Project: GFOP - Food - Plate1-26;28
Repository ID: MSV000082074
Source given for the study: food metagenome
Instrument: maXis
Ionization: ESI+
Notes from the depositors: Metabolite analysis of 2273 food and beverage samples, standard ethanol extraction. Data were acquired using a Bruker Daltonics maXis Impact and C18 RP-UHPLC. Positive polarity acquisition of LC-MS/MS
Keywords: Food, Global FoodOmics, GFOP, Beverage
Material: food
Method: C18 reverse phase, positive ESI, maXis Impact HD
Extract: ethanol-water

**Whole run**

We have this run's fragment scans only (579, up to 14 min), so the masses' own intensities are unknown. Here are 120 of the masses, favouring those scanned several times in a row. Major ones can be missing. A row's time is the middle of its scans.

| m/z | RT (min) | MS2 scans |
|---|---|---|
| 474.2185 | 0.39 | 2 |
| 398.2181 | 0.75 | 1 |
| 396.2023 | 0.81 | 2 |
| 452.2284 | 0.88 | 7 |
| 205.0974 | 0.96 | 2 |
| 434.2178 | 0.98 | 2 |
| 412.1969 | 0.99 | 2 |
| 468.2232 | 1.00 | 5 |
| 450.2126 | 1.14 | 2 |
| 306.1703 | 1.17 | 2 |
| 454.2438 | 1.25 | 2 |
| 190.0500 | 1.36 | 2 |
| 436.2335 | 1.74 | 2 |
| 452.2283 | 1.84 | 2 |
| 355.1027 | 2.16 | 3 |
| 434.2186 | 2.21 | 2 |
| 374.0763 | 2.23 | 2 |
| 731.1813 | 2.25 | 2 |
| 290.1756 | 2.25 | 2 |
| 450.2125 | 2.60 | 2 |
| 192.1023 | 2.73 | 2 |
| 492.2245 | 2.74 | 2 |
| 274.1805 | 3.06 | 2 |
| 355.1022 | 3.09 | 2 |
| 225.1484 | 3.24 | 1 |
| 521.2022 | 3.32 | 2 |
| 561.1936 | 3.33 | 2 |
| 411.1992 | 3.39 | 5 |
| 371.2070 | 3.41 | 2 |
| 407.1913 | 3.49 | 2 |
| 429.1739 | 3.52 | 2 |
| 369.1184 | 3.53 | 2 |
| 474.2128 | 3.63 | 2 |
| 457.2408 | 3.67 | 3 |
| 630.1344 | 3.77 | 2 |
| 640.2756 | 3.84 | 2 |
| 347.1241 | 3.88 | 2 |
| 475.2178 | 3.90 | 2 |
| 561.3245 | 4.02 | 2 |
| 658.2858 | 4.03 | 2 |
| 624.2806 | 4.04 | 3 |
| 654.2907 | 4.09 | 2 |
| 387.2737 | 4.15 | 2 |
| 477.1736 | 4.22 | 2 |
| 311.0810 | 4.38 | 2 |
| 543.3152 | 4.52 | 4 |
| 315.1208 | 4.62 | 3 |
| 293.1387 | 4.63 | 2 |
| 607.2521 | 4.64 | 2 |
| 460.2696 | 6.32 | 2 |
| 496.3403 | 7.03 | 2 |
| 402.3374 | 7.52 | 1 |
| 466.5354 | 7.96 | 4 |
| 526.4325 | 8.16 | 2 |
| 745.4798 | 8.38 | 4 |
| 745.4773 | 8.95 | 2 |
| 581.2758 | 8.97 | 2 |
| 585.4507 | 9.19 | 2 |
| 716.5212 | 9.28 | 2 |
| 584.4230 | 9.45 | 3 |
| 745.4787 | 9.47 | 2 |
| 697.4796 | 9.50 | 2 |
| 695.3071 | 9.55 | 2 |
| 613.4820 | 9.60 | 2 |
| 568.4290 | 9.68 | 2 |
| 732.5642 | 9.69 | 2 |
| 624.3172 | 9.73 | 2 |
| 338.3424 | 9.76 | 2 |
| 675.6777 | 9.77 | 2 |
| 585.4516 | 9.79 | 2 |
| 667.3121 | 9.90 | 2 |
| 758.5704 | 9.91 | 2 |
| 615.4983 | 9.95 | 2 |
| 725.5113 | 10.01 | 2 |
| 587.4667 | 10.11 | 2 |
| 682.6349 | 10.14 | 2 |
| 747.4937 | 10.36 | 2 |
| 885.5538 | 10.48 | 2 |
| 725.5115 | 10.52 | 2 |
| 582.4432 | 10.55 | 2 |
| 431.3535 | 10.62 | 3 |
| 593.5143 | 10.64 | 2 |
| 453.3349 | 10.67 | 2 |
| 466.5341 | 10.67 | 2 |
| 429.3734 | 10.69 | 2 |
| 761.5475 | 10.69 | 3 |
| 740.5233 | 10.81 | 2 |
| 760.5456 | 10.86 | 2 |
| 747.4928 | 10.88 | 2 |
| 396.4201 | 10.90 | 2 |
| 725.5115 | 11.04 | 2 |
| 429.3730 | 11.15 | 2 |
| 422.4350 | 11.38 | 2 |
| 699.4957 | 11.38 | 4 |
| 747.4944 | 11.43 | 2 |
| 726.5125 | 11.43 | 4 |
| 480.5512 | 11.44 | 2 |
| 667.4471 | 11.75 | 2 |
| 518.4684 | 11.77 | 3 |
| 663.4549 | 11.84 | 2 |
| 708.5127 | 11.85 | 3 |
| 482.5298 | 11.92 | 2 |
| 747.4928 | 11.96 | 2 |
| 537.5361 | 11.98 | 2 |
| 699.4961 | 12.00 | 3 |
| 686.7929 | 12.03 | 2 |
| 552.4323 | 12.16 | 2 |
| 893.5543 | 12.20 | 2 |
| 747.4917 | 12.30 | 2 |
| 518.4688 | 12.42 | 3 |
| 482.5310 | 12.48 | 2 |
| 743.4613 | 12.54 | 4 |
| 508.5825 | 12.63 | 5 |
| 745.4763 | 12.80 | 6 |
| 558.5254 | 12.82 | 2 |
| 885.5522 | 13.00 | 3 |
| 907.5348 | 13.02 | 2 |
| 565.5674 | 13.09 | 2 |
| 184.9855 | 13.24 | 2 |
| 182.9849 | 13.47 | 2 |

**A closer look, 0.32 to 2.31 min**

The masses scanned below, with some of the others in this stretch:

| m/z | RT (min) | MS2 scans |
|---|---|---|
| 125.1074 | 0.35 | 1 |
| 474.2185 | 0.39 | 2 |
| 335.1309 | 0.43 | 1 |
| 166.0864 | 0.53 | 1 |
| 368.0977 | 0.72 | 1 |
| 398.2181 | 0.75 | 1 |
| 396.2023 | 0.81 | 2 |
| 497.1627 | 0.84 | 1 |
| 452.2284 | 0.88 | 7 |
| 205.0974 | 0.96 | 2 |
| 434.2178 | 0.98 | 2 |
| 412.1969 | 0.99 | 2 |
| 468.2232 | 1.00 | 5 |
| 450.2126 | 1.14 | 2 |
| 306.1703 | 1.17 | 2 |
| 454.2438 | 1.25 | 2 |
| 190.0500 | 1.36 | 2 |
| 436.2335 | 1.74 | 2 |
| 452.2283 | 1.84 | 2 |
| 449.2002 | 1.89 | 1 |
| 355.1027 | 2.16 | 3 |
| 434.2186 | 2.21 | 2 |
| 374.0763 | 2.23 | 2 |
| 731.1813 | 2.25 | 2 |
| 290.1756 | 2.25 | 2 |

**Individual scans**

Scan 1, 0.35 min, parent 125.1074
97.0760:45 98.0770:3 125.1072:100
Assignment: Ion formula C7H13N2+; adduct and structure open.
Peaks: 97.0760: C5H9N2+; 125.1072: C7H13N2+ precursor

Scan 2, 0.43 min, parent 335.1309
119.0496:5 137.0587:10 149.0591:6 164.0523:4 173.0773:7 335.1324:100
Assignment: Tentative composition C12H24NaO9+. May be an in-source fragment.
Peaks: 119.0496: C8H7O+; 137.0587: C8H9O2+; 149.0591: C9H9O2+; 335.1324: C12H24NaO9+ precursor

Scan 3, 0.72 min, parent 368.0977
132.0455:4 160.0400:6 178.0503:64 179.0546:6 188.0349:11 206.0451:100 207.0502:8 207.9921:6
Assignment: Ion C16H18NO9+, likely [M+H]+ of C16H17NO9; structure open.
Peaks: 160.0400: C9H6NO2+; 178.0503: C9H8NO3+; 188.0349: C10H6NO3+; 206.0451: C10H8NO4+
Possible structures for C16H17NO9 [M+H]+ (probability): Xanthurenate-8-O-glucoside, O=C(O)c1cc(O)c2cccc(OC3OC(CO)C(O)C(O)C3O)c2n1 (19%); O=C(O)c1cc(OC2OC(CO)C(O)C(O)C2O)c2cccc(O)c2n1 (3%); none of these (78%)

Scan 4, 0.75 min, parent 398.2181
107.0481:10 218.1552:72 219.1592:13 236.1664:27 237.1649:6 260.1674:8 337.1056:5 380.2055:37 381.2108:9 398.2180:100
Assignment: Mass differences fit H2O to 380.2055, C6H12O6 to 218.1552.

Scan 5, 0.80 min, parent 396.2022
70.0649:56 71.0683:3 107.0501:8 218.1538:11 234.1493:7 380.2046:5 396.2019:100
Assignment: Ranked ion formulas (unconfirmed): C20H30NO7+, score 0.78. If C20H30NO7+: peaks explained: 234.1493 C14H20NO2+, 218.1538 C14H20NO+. Mass differences fit C6H10O5 to 234.1493.

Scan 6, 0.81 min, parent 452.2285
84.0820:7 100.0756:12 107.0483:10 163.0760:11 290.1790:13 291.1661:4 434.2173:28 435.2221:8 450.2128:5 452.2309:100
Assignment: Mass differences fit H2O to 434.2173. Fragments with one fitting formula: 100.0756 C5H10NO+.

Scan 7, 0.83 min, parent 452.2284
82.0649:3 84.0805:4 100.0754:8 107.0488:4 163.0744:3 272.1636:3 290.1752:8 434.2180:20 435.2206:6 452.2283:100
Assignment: Tentative composition C23H34NO8+.
Peaks: 82.0649: C5H8N+; 84.0805: C5H10N+; 100.0754: C5H10NO+; 107.0488: C7H7O+; 163.0744: C10H11O2+; 272.1636: C17H22NO2+; 290.1752: C17H24NO3+; 434.2180: C23H32NO7+; 452.2283: C23H34NO8+ precursor

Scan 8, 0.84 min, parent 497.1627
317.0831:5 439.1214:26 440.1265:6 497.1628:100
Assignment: Ion C21H30NaO12+, likely [M+Na]+ of C21H30O12; structure open.
Peaks: 317.0831: C11H18NaO9+; 497.1628: C21H30NaO12+ precursor

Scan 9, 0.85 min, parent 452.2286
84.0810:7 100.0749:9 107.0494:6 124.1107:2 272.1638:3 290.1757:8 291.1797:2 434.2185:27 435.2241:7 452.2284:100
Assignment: Tentative composition C23H34NO8+.
Peaks: 84.0810: C5H10N+; 100.0749: C5H10NO+; 107.0494: C7H7O+; 272.1638: C17H22NO2+; 290.1757: C17H24NO3+; 434.2185: C23H32NO7+; 452.2284: C23H34NO8+ precursor

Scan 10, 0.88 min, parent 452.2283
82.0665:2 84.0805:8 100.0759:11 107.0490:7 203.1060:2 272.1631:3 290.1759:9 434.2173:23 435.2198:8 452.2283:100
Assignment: Tentative composition C23H34NO8+.
Peaks: 84.0805: C5H10N+; 100.0759: C5H10NO+; 107.0490: C7H7O+; 203.1060: C13H15O2+; 272.1631: C17H22NO2+; 290.1759: C17H24NO3+; 434.2173: C23H32NO7+; 452.2283: C23H34NO8+ precursor

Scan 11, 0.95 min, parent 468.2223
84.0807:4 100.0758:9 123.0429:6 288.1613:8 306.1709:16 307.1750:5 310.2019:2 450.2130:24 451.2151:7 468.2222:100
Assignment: Tentative composition C23H34NO9+.
Peaks: 84.0807: C5H10N+; 100.0758: C5H10NO+; 306.1709: C17H24NO4+; 310.2019: C17H28NO4+; 450.2130: C23H32NO8+; 468.2222: C23H34NO9+ precursor

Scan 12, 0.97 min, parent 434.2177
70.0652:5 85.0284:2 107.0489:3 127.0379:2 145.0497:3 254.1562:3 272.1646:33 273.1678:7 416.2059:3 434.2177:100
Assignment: Ion C23H32NO7+, likely [M+H]+ of C23H31NO7; structure open.
Peaks: 70.0652: C4H8N+; 85.0284: C4H5O2+; 107.0489: C7H7O+; 145.0497: C6H9O4+; 272.1646: C17H22NO2+; 416.2059: C23H30NO6+; 434.2177: C23H32NO7+ precursor

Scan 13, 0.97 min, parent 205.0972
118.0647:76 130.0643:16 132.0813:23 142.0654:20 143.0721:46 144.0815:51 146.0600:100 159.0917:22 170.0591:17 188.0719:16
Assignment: C11H12N2O2, seen as [M+H]+. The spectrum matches Tryptophan, NC(Cc1c[nH]c2ccccc12)C(=O)O (MSI level 2).
Peaks: 118.0647: C8H8N+ (*c1c[nH]c2ccccc12); 130.0643: C9H8N+ indolylmethyl (quinolinium); 132.0813: C9H10N+ (*Cc1c[nH]c2ccccc12); 142.0654: C10H8N+; 143.0721: C10H9N+•; 144.0815: C10H10N+; 146.0600: C9H8NO+; 159.0917: C10H11N2+ tryptophan immonium; 170.0591: C11H8NO+

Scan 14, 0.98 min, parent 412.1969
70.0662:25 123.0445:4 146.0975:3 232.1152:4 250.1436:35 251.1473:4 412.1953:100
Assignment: Mass differences fit C6H10O5 to 250.1436. Fragments with one fitting formula: 123.0445 C7H7O2+.

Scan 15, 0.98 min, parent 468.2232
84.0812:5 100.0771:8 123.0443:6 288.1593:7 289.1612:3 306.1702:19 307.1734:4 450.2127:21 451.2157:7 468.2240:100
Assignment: Tentative composition C23H34NO9+.
Peaks: 84.0812: C5H10N+; 123.0443: C7H7O2+; 288.1593: C17H22NO3+; 306.1702: C17H24NO4+; 450.2127: C23H32NO8+; 468.2240: C23H34NO9+ precursor

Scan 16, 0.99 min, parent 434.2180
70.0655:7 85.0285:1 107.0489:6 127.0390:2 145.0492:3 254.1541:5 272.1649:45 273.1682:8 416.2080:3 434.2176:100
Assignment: Ion formula C23H32NO7+; adduct and structure open.
Peaks: 70.0655: C4H8N+; 107.0489: C7H7O+; 127.0390: C6H7O3+; 145.0492: C6H9O4+; 254.1541: C17H20NO+; 272.1649: C17H22NO2+; 416.2080: C23H30NO6+; 434.2176: C23H32NO7+ precursor

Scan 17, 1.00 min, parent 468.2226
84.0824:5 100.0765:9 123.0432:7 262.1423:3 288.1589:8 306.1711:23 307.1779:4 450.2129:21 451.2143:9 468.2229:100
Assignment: Tentative composition C23H34NO9+.
Peaks: 100.0765: C5H10NO+; 123.0432: C7H7O2+; 262.1423: C15H20NO3+; 288.1589: C17H22NO3+; 306.1711: C17H24NO4+; 307.1779: C17H25NO4+•; 450.2129: C23H32NO8+; 468.2229: C23H34NO9+ precursor

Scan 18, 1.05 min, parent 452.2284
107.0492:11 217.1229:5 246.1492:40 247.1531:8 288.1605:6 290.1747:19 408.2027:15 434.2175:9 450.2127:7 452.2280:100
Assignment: Tentative composition C23H34NO8+.
Peaks: 107.0492: C7H7O+; 217.1229: C14H17O2+; 246.1492: C15H20NO2+; 288.1605: C17H22NO3+; 290.1747: C17H24NO3+; 408.2027: C21H30NO7+; 434.2175: C23H32NO7+; 452.2280: C23H34NO8+ precursor

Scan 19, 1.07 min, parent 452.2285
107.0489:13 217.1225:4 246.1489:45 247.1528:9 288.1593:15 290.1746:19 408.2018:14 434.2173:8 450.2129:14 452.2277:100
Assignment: Tentative composition C23H34NO8+.
Peaks: 107.0489: C7H7O+; 217.1225: C14H17O2+; 246.1489: C15H20NO2+; 288.1593: C17H22NO3+; 290.1746: C17H24NO3+; 408.2018: C21H30NO7+; 434.2173: C23H32NO7+; 452.2277: C23H34NO8+ precursor

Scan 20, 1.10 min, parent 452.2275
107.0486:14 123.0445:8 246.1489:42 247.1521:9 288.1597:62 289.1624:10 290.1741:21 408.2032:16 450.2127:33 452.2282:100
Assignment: Ion C23H34NO8+, likely [M+H]+ of C23H33NO8; structure open.
Peaks: 107.0486: C7H7O+; 123.0445: C7H7O2+; 246.1489: C15H20NO2+; 288.1597: C17H22NO3+; 290.1741: C17H24NO3+; 408.2032: C21H30NO7+; 452.2282: C23H34NO8+ precursor

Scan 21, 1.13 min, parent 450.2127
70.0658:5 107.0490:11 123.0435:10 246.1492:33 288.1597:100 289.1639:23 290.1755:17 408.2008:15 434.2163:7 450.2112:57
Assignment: Ion C23H32NO8+, likely [M+H]+ of C23H31NO8; structure open.
Peaks: 70.0658: C4H8N+; 107.0490: C7H7O+; 123.0435: C7H7O2+; 246.1492: C15H20NO2+; 288.1597: C17H22NO3+; 290.1755: C17H24NO3+; 408.2008: C21H30NO7+; 450.2112: C23H32NO8+ precursor

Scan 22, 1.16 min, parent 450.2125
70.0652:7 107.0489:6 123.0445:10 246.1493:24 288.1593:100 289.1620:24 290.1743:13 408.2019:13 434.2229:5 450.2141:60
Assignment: Ion C23H32NO8+, likely [M+H]+ of C23H31NO8; structure open.
Peaks: 70.0652: C4H8N+; 107.0489: C7H7O+; 123.0445: C7H7O2+; 246.1493: C15H20NO2+; 288.1593: C17H22NO3+; 290.1743: C17H24NO3+; 408.2019: C21H30NO7+; 450.2141: C23H32NO8+ precursor

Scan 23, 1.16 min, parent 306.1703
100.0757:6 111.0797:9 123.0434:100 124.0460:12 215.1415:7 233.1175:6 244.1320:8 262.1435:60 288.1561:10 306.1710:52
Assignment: Ion formula C17H24NO4+; adduct and structure open.
Peaks: 100.0757: C5H10NO+; 111.0797: C7H11O+; 123.0434: C7H7O2+; 233.1175: C14H17O3+; 244.1320: C15H18NO2+; 262.1435: C15H20NO3+; 306.1710: C17H24NO4+ precursor

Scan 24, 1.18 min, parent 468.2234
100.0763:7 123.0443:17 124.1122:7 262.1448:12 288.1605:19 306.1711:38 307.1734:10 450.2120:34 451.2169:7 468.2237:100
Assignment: Tentative composition C23H34NO9+.
Peaks: 100.0763: C5H10NO+; 123.0443: C7H7O2+; 124.1122: C8H14N+; 262.1448: C15H20NO3+; 288.1605: C17H22NO3+; 306.1711: C17H24NO4+; 450.2120: C23H32NO8+; 468.2237: C23H34NO9+ precursor

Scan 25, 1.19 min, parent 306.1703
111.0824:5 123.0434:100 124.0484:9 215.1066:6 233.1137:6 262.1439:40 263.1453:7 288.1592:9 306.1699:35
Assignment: Ion formula C17H24NO4+; adduct and structure open.
Peaks: 123.0434: C7H7O2+; 215.1066: C14H15O2+; 262.1439: C15H20NO3+; 288.1592: C17H22NO3+; 306.1699: C17H24NO4+ precursor

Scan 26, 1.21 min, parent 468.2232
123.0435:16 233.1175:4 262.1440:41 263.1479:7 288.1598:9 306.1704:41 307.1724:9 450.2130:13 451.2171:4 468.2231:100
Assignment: Tentative composition C23H34NO9+.
Peaks: 123.0435: C7H7O2+; 233.1175: C14H17O3+; 262.1440: C15H20NO3+; 288.1598: C17H22NO3+; 306.1704: C17H24NO4+; 450.2130: C23H32NO8+; 468.2231: C23H34NO9+ precursor

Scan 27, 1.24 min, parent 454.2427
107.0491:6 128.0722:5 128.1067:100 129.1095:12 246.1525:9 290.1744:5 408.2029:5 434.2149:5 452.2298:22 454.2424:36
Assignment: Ranked ion formulas (unconfirmed): C23H36NO8+, score 0.27. Fragments with one fitting formula: 107.0491 C7H7O+.

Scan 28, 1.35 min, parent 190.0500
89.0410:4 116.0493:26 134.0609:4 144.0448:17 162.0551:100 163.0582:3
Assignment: Level 2: Kynurenic acid | C10H7NO3 | [M+H]+ | O=C(O)c1cc(=O)c2ccccc2[nH]1.
Peaks: 116.0493: C8H6N+; 134.0609: C8H8NO+; 144.0448: C9H6NO+; 162.0551: C9H8NO2+

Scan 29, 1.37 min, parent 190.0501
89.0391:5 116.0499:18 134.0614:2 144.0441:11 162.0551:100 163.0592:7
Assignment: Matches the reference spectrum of Kynurenic acid. Formula C10H7NO3, ion [M+H]+, structure O=C(O)c1cc(=O)c2ccccc2[nH]1. Alternative with the same formula: 1-oxo-1,2-dihydroisoquinoline-3-carboxylic acid (O=C(O)c1cc2ccccc2c(=O)[nH]1).
Peaks: 89.0391: C7H5+; 116.0499: C8H6N+; 144.0441: C9H6NO+; 162.0551: C9H8NO2+

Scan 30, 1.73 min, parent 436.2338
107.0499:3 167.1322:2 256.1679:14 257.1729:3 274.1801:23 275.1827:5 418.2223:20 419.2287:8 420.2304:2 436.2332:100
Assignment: Ion C23H34NO7+, likely [M+H]+ of C23H33NO7; structure open.
Peaks: 107.0499: C7H7O+; 274.1801: C17H24NO2+; 418.2223: C23H32NO6+; 419.2287: C23H33NO6+•; 436.2332: C23H34NO7+ precursor

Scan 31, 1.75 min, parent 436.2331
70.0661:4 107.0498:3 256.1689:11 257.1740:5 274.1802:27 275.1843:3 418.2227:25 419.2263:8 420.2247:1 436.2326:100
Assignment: Ion C23H34NO7+, likely [M+H]+ of C23H33NO7; structure open.
Peaks: 107.0498: C7H7O+; 256.1689: C17H22NO+; 274.1802: C17H24NO2+; 418.2227: C23H32NO6+; 436.2326: C23H34NO7+ precursor

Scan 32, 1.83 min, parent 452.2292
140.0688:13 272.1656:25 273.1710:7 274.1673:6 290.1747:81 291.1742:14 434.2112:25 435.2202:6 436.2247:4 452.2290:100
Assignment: Ion C23H34NO8+, likely [M+H]+ of C23H33NO8; structure open.
Peaks: 272.1656: C17H22NO2+; 290.1747: C17H24NO3+; 291.1742: C21H23O+; 452.2290: C23H34NO8+ precursor

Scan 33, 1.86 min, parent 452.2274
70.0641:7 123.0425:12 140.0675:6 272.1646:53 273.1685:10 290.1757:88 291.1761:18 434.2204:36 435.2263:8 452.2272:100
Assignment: Ion C23H34NO8+, likely [M+H]+ of C23H33NO8; structure open.
Peaks: 272.1646: C17H22NO2+; 290.1757: C17H24NO3+; 452.2272: C23H34NO8+ precursor

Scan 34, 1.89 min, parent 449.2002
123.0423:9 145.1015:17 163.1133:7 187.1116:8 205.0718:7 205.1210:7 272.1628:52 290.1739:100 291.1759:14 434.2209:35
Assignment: Fragments with one fitting formula: 145.1015 C11H13+.

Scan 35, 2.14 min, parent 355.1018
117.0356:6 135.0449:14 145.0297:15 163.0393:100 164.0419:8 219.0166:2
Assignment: Tentative composition C16H19O9+. This ion alone may not settle the call.
Peaks: 135.0449: C8H7O2+; 163.0393: C9H7O3+

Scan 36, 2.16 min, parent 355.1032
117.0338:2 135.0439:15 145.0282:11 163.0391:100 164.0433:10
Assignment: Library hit: Chlorogenic Acid; C16H18O9; [M+H]+; O=C(C=Cc1ccc(O)c(O)c1)OC1CC(O)(C(=O)O)CC(O)C1O. The spectrum does not separate it from Cryptochlorogenic acid (O=C(C=Cc1ccc(O)c(O)c1)OC1C(O)CC(O)(C(=O)O)CC1O).
Peaks: 117.0338: C8H5O+; 135.0439: C8H7O2+; 145.0282: C9H5O2+; 163.0391: C9H7O3+

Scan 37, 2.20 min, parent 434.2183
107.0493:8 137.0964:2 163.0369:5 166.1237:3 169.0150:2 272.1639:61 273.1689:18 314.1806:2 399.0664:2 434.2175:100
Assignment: Ion C23H32NO7+, likely [M+H]+ of C23H31NO7; structure open.
Peaks: 107.0493: C7H7O+; 272.1639: C17H22NO2+; 434.2175: C23H32NO7+ precursor

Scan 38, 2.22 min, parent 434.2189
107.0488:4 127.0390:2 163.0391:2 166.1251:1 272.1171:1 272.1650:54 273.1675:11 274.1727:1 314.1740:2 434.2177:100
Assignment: Ion C23H32NO7+, likely [M+H]+ of C23H31NO7; structure open.
Peaks: 107.0488: C7H7O+; 163.0391: C9H7O3+; 272.1650: C17H22NO2+; 314.1740: C19H24NO3+; 434.2177: C23H32NO7+ precursor

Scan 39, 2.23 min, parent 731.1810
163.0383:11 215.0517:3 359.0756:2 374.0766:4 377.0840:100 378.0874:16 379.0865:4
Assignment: Ion formula C32H36NaO18+; adduct and structure open. Likely class: Organooxygen compounds.
Peaks: 163.0383: C9H7O3+; 377.0840: C16H18NaO9+

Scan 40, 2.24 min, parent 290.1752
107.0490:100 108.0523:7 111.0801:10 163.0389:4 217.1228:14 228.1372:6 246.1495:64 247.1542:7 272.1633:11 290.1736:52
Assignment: Ion formula C17H24NO3+; adduct and structure open.
Peaks: 107.0490: C7H7O+; 111.0801: C7H11O+; 163.0389: C9H7O3+; 217.1228: C14H17O2+; 228.1372: C15H18NO+; 246.1495: C15H20NO2+; 272.1633: C17H22NO2+; 290.1736: C17H24NO3+ precursor

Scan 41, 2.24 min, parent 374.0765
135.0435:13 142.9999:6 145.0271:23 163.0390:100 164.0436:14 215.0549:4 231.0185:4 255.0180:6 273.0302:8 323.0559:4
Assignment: Ranked ion formulas (unconfirmed): C16H18NNaO6P+, score 0.14.

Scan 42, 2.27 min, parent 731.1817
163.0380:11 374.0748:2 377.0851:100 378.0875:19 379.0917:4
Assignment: Ion formula C32H36NaO18+; adduct and structure open.
Peaks: 163.0380: C9H7O3+

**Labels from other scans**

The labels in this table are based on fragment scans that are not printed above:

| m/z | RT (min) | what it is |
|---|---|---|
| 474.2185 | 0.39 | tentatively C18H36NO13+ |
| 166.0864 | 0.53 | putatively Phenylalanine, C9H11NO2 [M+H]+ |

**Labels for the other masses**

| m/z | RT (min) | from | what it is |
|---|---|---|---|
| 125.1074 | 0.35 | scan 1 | C7H13N2+ |
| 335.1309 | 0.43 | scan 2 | tentatively C12H24NaO9+ |
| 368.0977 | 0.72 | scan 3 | probably C16H17NO9 [M+H]+ |
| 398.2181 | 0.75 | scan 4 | unassigned |
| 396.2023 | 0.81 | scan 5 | unassigned |
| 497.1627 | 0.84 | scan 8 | probably C21H30O12 [M+Na]+ |
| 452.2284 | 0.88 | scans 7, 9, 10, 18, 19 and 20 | probably C23H33NO8 [M+H]+ |
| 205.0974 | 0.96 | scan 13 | putatively Tryptophan, C11H12N2O2 [M+H]+ |
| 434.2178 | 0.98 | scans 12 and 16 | probably C23H31NO7 [M+H]+ |
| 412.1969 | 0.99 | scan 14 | unassigned |
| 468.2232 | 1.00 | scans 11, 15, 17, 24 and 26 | tentatively C23H34NO9+ |
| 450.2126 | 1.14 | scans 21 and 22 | probably C23H31NO8 [M+H]+ |
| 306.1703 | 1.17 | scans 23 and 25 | C17H24NO4+ |
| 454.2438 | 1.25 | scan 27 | unassigned |
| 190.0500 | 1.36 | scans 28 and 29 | putatively Kynurenic acid, C10H7NO3 [M+H]+ |
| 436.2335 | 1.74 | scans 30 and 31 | probably C23H33NO7 [M+H]+ |
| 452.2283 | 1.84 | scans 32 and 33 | probably C23H33NO8 [M+H]+ |
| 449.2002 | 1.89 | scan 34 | unassigned |
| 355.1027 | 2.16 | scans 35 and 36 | putatively Chlorogenic Acid or an isomer, C16H18O9 [M+H]+ |
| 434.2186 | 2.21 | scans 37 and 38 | probably C23H31NO7 [M+H]+ |
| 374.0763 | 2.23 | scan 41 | unassigned |
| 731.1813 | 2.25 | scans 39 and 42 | C32H36NaO18+ |
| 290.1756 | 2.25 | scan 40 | C17H24NO3+ |